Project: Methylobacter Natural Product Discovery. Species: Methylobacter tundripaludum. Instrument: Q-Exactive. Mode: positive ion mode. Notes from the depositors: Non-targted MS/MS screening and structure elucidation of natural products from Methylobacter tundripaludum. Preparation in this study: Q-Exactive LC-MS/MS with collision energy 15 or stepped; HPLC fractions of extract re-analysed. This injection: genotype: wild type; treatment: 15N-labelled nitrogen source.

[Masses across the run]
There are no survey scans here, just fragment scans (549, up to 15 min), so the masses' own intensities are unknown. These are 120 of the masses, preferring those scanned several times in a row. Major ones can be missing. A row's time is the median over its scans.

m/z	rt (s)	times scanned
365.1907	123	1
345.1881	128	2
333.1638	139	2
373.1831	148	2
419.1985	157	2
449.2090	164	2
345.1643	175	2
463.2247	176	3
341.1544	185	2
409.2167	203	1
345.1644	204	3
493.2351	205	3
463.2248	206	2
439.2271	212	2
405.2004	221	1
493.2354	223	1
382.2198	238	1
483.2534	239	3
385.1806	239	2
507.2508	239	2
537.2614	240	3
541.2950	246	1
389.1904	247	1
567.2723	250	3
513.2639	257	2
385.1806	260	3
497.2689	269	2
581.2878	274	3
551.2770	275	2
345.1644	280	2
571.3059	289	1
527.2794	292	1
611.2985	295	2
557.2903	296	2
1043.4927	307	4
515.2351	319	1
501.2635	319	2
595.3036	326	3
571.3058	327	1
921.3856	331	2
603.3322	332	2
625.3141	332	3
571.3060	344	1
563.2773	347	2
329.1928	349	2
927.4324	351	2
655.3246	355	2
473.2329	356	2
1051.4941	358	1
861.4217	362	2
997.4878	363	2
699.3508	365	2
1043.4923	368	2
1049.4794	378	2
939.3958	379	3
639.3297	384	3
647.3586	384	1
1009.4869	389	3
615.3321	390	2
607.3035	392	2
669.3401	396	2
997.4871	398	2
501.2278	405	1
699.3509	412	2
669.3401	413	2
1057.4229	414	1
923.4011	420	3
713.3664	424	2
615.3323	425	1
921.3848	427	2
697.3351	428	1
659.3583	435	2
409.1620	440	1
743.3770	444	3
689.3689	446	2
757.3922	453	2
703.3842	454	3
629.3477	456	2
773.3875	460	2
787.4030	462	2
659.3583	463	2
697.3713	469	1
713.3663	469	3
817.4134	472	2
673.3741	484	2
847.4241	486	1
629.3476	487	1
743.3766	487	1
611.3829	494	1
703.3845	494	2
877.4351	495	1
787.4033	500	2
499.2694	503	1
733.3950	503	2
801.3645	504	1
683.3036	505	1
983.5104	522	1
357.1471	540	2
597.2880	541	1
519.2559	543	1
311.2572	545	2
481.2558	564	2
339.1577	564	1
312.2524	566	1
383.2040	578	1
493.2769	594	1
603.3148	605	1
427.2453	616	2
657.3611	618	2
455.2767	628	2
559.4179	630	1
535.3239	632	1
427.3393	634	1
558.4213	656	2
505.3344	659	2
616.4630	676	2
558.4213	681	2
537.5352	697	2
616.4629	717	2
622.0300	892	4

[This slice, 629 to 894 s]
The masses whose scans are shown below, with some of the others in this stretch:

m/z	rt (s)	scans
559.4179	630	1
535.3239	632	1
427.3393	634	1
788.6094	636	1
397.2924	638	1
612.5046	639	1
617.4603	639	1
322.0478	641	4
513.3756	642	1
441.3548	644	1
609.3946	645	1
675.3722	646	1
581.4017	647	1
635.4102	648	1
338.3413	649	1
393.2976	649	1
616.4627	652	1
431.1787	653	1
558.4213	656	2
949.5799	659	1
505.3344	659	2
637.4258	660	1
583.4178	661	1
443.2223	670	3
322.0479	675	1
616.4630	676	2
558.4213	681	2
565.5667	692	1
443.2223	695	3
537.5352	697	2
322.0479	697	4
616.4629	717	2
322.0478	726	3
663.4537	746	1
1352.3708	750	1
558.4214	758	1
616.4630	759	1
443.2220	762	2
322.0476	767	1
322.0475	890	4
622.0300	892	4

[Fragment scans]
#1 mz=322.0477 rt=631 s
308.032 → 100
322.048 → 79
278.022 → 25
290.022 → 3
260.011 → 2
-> Tentative formulas, best first: C14H13NO6P+, score 0.10; C15H13ClNO5+, score 0.09.

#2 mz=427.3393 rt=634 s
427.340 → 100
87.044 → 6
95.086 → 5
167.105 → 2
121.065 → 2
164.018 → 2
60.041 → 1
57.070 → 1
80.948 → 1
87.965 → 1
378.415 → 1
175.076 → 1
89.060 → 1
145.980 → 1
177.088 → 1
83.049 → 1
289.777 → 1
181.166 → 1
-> Low-mass fragments fit 121.065 C8H9O+, 95.086 C7H11+, 89.060 C4H9O2+, 87.044 C4H7O2+, 57.070 C4H9+. Commonly read as 89.060 (polyethylene glycol unit), though other structures fit.

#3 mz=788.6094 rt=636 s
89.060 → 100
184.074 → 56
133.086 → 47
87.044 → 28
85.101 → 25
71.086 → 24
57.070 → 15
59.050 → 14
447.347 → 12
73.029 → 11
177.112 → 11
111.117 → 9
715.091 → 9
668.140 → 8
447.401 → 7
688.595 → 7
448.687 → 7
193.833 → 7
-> Low-mass fragments fit 133.086 C6H13O3+, 89.060 C4H9O2+, 87.044 C4H7O2+, 85.101 C6H13+, 71.086 C5H11+. Commonly read as 133.086 (polyethylene glycol unit), 89.060 (polyethylene glycol unit), though other structures fit.

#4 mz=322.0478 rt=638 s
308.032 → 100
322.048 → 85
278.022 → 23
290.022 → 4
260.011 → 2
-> Tentative formulas, best first: C14H13NO6P+, score 0.09; C15H13ClNO5+, score 0.09.

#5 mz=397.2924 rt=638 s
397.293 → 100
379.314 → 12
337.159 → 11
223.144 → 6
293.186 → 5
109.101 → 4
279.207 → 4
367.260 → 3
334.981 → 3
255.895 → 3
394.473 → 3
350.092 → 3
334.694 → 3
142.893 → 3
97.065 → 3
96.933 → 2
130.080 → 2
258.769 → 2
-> Low-mass fragments fit 109.101 C8H13+, 97.065 C6H9O+.

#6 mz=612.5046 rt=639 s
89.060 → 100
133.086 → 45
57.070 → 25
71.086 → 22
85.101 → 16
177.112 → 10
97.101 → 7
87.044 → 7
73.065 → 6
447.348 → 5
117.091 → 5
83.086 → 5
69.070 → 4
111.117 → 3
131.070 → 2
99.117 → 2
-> Peaks explained: 85.101 C6H13+, 71.086 C5H11+, 57.070 C4H9+. [M+NH4]+ of C32H66O9; a weak lead is CCCCCCCCCCCCOCCOCCOCCOCCOCCOCCOCCOCCOCCCC or something close to it. Class: Organooxygen compounds.

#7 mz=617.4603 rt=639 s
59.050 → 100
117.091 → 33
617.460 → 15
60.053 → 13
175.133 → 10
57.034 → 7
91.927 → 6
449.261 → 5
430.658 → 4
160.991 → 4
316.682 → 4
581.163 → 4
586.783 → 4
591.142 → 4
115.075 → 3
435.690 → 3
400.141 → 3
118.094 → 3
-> Appears at about the same time as scan 6, and the two masses fit one molecule, C32H66O9, as [M+NH4]+ there and [M+Na]+ here. [M+Na]+ of C32H66O9; a weak lead is CCCCCCCCCCCCOCCOCCOCCOCCOCCOCCOCCOCCOCCCC or something close to it. Class: Organooxygen compounds. This ion alone may not settle the call.

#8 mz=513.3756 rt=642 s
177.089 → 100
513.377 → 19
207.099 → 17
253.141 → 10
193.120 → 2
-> Tentative formulas, best first: C27H54NaO7+, score 0.24.

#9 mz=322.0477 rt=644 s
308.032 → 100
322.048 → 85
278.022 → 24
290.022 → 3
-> Tentative formulas, best first: C14H13NO6P+, score 0.11; C15H13ClNO5+, score 0.09.

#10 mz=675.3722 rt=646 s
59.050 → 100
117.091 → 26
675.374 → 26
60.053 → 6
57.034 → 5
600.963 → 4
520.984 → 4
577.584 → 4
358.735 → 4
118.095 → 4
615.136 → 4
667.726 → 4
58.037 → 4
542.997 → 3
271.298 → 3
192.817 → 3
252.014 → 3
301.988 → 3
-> Low-mass fragments fit 117.091 C6H13O2+, 59.050 C3H7O+, 57.034 C3H5O+. Tentative formulas, best first: C37H55O11+, score 0.32.

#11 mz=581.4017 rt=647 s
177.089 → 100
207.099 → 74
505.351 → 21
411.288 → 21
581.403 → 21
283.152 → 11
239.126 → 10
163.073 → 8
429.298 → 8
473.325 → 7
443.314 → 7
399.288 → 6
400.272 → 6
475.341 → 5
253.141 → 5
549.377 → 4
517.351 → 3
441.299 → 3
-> Not annotated.

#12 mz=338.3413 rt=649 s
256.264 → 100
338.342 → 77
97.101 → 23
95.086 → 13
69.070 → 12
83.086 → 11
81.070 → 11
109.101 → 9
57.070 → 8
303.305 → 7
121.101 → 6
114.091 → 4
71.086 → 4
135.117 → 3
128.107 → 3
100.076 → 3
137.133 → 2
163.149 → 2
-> Likely formula C22H43NO ([M+H]+, ion C22H44NO+).

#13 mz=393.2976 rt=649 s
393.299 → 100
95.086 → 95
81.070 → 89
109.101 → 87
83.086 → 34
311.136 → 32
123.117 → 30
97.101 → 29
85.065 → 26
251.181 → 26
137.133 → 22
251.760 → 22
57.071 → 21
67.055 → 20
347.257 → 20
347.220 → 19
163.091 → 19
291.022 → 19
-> Mass differences fit C2H6O to 347.257. Low-mass fragments fit 123.117 C9H15+, 109.101 C8H13+, 95.086 C7H11+, 83.086 C6H11+, 81.070 C6H9+. Tentative formulas, best first: C24H41O4+, score 0.15.

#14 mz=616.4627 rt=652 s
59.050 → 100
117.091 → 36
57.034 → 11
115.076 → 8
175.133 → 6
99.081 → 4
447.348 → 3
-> Peaks explained: 175.133 C9H19O3+, 117.091 C6H13O2+, 115.076 C6H11O2+, 99.081 C6H11O+, 59.050 C3H7O+, 57.034 C3H5O+. Likely PPG (10), CC(O)COC(C)COC(C)COC(C)COC(C)COC(C)COC(C)COC(C)COC(C)COC(C)CO (C30H62O11, [M+NH4]+).
Possible structures for C30H62O11 [M+NH4]+ (probability):
  PPG (10), CC(O)COC(C)COC(C)COC(C)COC(C)COC(C)COC(C)COC(C)COC(C)COC(C)CO (0.72)
  CC(O)COC(C)COC(C)COC(C)COC(C)COCC(C)OCC(C)OCC(C)OCC(C)OCC(C)O (0.06)
  something else (0.22)

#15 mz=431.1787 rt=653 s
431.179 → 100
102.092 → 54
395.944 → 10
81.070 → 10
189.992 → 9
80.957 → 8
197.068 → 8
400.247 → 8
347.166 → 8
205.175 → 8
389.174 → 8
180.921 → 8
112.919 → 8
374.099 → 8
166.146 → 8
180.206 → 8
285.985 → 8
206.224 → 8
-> Low-mass fragments fit 102.092 C5H12NO+, 81.070 C6H9+.

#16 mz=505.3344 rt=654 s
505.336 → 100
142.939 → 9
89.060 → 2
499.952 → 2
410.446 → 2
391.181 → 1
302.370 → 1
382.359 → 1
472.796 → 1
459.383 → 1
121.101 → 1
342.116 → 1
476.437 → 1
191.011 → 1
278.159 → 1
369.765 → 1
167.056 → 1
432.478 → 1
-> Ion formula C24H50NaO9+; adduct and structure open. This ion alone may not settle the call.

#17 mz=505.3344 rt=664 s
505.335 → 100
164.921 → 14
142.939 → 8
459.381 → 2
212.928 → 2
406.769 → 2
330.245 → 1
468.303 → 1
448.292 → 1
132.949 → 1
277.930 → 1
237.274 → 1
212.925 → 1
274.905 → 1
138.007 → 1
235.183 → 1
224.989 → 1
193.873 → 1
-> Ion formula probably C24H50NaO9+. This ion alone may not settle the call.

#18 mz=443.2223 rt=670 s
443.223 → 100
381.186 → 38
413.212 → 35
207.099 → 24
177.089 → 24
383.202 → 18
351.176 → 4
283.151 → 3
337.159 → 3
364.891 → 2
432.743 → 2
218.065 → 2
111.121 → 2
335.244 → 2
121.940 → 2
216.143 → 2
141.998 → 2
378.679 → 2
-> Mass differences fit CH2O to 413.212, C2H4O2 to 383.202. Fragment formulas: 413.212 C15H30N6NaO6+, 351.176 C13H24N6NaO4+, 337.159 C12H22N6NaO4+. [M+Na]+ of C16H32N6O7; a weak lead is COCOCN(COC)c1nc(N(COC)COC)nc(N(COC)COC)n1 or something close to it. Class: Organonitrogen compounds.
Possible structures for C16H32N6O7 [M+Na]+ (probability):
  COCOCN(COC)c1nc(N(COC)COC)nc(N(COC)COC)n1 (0.27)
  COCN(COC)c1nc(N(COC)COC)nc(N(COC)COCCO)n1 (in silico) (0.12)
  something else (0.61)

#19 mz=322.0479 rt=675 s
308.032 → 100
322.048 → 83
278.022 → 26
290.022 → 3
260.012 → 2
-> No confident match or formula.

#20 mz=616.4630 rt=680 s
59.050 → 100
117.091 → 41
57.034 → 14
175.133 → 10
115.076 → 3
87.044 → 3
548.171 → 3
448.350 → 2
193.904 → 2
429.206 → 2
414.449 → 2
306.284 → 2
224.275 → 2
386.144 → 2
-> Tentatively PPG (10), CC(O)COC(C)COC(C)COC(C)COC(C)COC(C)COC(C)COC(C)COC(C)COC(C)CO (C30H62O11, [M+NH4]+). Class: Organooxygen compounds.
Possible structures for C30H62O11 [M+NH4]+ (probability):
  PPG (10), CC(O)COC(C)COC(C)COC(C)COC(C)COC(C)COC(C)COC(C)COC(C)COC(C)CO (0.70)
  CC(O)COC(C)COC(C)COC(C)COC(C)COCC(C)OCC(C)OCC(C)OCC(C)OCC(C)O (0.06)
  something else (0.24)

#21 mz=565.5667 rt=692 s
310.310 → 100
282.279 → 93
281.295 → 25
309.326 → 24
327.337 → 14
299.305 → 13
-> Fragment formulas: 310.310 C20H40NO+, 282.279 C18H36NO+, 281.295 C18H37N2+. [M+H]+ of C36H72N2O2; probably N-[2-(hexadecanoylamino)ethyl]octadecanamide, CCCCCCCCCCCCCCCCCC(=O)NCCNC(=O)CCCCCCCCCCCCCCC or a near isomer. Class: Fatty Acyls.

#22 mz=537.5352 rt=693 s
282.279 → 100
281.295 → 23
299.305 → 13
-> Fragment formulas: 282.279 C18H36NO+, 281.295 C18H37N2+. [M+H]+ of C34H68N2O2; probably N-[2-(hexadecanoylamino)ethyl]hexadecanamide, CCCCCCCCCCCCCCCC(=O)NCCNC(=O)CCCCCCCCCCCCCCC or a near isomer. Class: Fatty Acyls.

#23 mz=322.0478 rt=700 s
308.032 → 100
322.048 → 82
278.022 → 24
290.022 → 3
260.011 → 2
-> Tentative formulas, best first: C14H13NO6P+, score 0.09; C15H13ClNO5+, score 0.08.

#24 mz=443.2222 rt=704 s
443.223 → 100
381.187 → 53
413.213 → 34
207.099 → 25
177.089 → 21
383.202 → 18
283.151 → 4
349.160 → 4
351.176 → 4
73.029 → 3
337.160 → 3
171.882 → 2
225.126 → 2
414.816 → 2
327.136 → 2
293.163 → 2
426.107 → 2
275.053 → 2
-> Mass differences fit CH2O to 413.213, C2H4O2 to 383.202. Assigned product ions: 413.213 C15H30N6NaO6+, 337.160 C12H22N6NaO4+, 73.029 C3H5O2+. [M+Na]+ of C16H32N6O7; a weak lead is COCOCN(COC)c1nc(N(COC)COC)nc(N(COC)COC)n1 or something close to it. Class: Organonitrogen compounds.
Possible structures for C16H32N6O7 [M+Na]+ (probability):
  COCOCN(COC)c1nc(N(COC)COC)nc(N(COC)COC)n1 (0.27)
  COCN(COC)c1nc(N(COC)COC)nc(N(COC)COCCO)n1 (in silico) (0.12)
  something else (0.61)

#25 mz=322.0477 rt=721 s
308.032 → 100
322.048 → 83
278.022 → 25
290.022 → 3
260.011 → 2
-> Tentative formulas, best first: C14H13NO6P+, score 0.12; C15H13ClNO5+, score 0.09.

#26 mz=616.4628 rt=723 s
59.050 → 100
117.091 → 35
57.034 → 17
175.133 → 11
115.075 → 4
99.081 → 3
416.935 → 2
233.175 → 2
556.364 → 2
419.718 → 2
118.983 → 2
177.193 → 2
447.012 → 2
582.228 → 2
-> Peaks explained: 117.091 C6H13O2+, 59.050 C3H7O+. Likely PPG (10), CC(O)COC(C)COC(C)COC(C)COC(C)COC(C)COC(C)COC(C)COC(C)COC(C)CO (C30H62O11, [M+NH4]+). Class: Organooxygen compounds.
Possible structures for C30H62O11 [M+NH4]+ (probability):
  PPG (10), CC(O)COC(C)COC(C)COC(C)COC(C)COC(C)COC(C)COC(C)COC(C)COC(C)CO (0.70)
  CC(O)COC(C)COC(C)COC(C)COC(C)COCC(C)OCC(C)OCC(C)OCC(C)OCC(C)O (0.06)
  something else (0.24)

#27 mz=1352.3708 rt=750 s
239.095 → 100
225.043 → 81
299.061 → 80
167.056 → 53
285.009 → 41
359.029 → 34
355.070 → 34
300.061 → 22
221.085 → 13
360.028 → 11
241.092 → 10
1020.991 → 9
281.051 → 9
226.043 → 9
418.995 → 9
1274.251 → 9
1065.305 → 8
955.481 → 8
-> Likely siloxane background ion.

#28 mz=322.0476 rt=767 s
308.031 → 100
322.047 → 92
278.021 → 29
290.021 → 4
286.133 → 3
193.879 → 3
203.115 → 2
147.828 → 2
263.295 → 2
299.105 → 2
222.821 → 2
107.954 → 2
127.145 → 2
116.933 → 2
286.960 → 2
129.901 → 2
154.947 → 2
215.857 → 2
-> Tentative formulas, best first: C15H13ClNO5+, score 0.31.

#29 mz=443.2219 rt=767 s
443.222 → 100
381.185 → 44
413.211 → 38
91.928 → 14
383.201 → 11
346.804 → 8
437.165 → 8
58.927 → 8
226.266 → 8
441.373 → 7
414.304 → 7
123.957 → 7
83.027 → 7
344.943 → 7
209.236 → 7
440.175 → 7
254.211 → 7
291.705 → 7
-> Mass differences fit CH2O to 413.211, C2H4O2 to 383.201. Ion formula C16H32N6NaO7+; adduct and structure open. A better scan would help confirm this.

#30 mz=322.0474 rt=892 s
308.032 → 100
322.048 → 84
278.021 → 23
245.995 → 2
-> Tentative formulas, best first: C14H13NO6P+, score 0.17.

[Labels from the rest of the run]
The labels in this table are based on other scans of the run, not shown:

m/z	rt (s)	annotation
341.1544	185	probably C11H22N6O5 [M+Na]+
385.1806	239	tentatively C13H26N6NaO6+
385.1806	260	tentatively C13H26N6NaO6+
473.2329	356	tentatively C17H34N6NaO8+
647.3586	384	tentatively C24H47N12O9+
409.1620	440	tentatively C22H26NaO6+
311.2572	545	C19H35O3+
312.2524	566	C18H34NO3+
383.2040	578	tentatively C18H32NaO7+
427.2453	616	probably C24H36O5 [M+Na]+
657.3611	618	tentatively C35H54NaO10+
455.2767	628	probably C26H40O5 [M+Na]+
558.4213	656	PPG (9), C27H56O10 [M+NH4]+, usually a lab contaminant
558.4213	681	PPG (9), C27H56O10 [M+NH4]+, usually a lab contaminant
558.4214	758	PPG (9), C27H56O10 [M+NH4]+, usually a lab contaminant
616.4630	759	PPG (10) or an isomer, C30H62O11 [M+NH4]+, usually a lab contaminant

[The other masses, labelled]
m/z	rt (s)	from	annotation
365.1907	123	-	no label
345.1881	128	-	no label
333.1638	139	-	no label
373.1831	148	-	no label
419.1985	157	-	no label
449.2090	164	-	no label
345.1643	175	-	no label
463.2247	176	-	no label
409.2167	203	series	likely a PEG-type polymer or detergent, one of a series 44.026 Da apart in neutral mass
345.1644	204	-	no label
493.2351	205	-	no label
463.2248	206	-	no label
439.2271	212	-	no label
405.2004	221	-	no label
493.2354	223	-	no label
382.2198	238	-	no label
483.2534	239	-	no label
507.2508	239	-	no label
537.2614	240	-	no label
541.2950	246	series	likely a PEG-type polymer or detergent, one of a series 44.026 Da apart in neutral mass
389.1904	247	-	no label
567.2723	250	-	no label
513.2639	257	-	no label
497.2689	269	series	likely a PEG-type polymer or detergent, one of a series 44.026 Da apart in neutral mass
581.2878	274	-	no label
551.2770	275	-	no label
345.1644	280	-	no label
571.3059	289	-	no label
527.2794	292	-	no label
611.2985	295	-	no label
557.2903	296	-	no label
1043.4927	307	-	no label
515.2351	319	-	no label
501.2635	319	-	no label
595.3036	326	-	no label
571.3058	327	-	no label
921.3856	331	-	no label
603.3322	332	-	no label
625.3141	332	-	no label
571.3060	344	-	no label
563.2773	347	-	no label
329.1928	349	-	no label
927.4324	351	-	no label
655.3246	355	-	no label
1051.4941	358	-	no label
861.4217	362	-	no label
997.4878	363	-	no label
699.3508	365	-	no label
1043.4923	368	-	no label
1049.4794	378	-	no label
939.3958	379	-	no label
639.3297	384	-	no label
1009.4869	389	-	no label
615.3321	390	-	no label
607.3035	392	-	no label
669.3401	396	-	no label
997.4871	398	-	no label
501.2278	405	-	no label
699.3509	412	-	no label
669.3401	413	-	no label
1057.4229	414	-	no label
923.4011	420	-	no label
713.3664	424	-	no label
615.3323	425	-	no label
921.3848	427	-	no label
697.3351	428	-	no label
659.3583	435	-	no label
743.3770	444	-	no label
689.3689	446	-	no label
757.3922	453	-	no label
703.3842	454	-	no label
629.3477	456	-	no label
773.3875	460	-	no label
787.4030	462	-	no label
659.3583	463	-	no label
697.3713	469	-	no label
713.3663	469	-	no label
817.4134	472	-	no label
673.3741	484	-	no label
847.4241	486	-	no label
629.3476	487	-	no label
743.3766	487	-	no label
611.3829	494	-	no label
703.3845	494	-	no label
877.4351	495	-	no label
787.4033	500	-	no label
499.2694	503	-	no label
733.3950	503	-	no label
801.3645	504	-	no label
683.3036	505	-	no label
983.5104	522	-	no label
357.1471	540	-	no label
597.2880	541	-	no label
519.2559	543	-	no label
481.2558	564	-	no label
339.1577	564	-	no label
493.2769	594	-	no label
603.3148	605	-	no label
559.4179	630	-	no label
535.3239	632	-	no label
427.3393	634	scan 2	no label
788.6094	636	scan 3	no label
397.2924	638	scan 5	no label
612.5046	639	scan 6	tentatively CCCCCCCCCCCCOCCOCCOCCOCCOCCOCCOCCOCCOCCCC or an isomer, C32H66O9 [M+NH4]+, usually a lab contaminant
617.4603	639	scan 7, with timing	probably [M+Na]+ of the molecule that gives 612.5046 (tentatively CCCCCCCCCCCCOCCOCCOCCOCCOCCOCCOCCOCCOCCCC or an isomer), usually a lab contaminant
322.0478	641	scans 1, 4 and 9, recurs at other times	no label (perhaps background, or a peak's tail)
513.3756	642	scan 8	no label
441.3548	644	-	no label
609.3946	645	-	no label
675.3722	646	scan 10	no label
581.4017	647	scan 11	no label
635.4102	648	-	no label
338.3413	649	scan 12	probably C22H43NO [M+H]+
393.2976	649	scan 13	no label
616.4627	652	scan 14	likely PPG (10), C30H62O11 [M+NH4]+, usually a lab contaminant
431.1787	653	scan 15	no label
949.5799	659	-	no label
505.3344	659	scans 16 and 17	probably C24H50NaO9+
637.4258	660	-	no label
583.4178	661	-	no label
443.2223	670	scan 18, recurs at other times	tentatively COCOCN(COC)c1nc(N(COC)COC)nc(N(COC)COC)n1 or an isomer, C16H32N6O7 [M+Na]+, usually a lab contaminant (perhaps background, or a peak's tail)
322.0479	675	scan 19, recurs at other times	no label (perhaps background, or a peak's tail)
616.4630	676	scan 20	tentatively PPG (10), C30H62O11 [M+NH4]+, usually a lab contaminant
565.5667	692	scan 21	likely N-[2-(hexadecanoylamino)ethyl]octadecanamide or an isomer, C36H72N2O2 [M+H]+, usually a lab contaminant
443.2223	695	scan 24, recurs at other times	tentatively COCOCN(COC)c1nc(N(COC)COC)nc(N(COC)COC)n1 or an isomer, C16H32N6O7 [M+Na]+, usually a lab contaminant (perhaps background, or a peak's tail)
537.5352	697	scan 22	likely N-[2-(hexadecanoylamino)ethyl]hexadecanamide or an isomer, C34H68N2O2 [M+H]+, usually a lab contaminant
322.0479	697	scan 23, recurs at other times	no label (perhaps background, or a peak's tail)
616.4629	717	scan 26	likely PPG (10), C30H62O11 [M+NH4]+, usually a lab contaminant
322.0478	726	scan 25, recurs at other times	no label (perhaps background, or a peak's tail)
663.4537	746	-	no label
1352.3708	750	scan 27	probably a siloxane background ion
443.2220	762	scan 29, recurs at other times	probably C16H32N6NaO7+ (perhaps background, or a peak's tail)
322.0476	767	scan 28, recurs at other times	no label (perhaps background, or a peak's tail)
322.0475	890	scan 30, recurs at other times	no label (perhaps background, or a peak's tail)
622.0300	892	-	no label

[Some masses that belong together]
- At 639 s, 2 masses probably come from one molecule, tentatively CCCCCCCCCCCCOCCOCCOCCOCCOCCOCCOCCOCCOCCCC or an isomer (C32H66O9), usually a lab contaminant: 612.5046 [M+NH4]+ and 617.4603 [M+Na]+.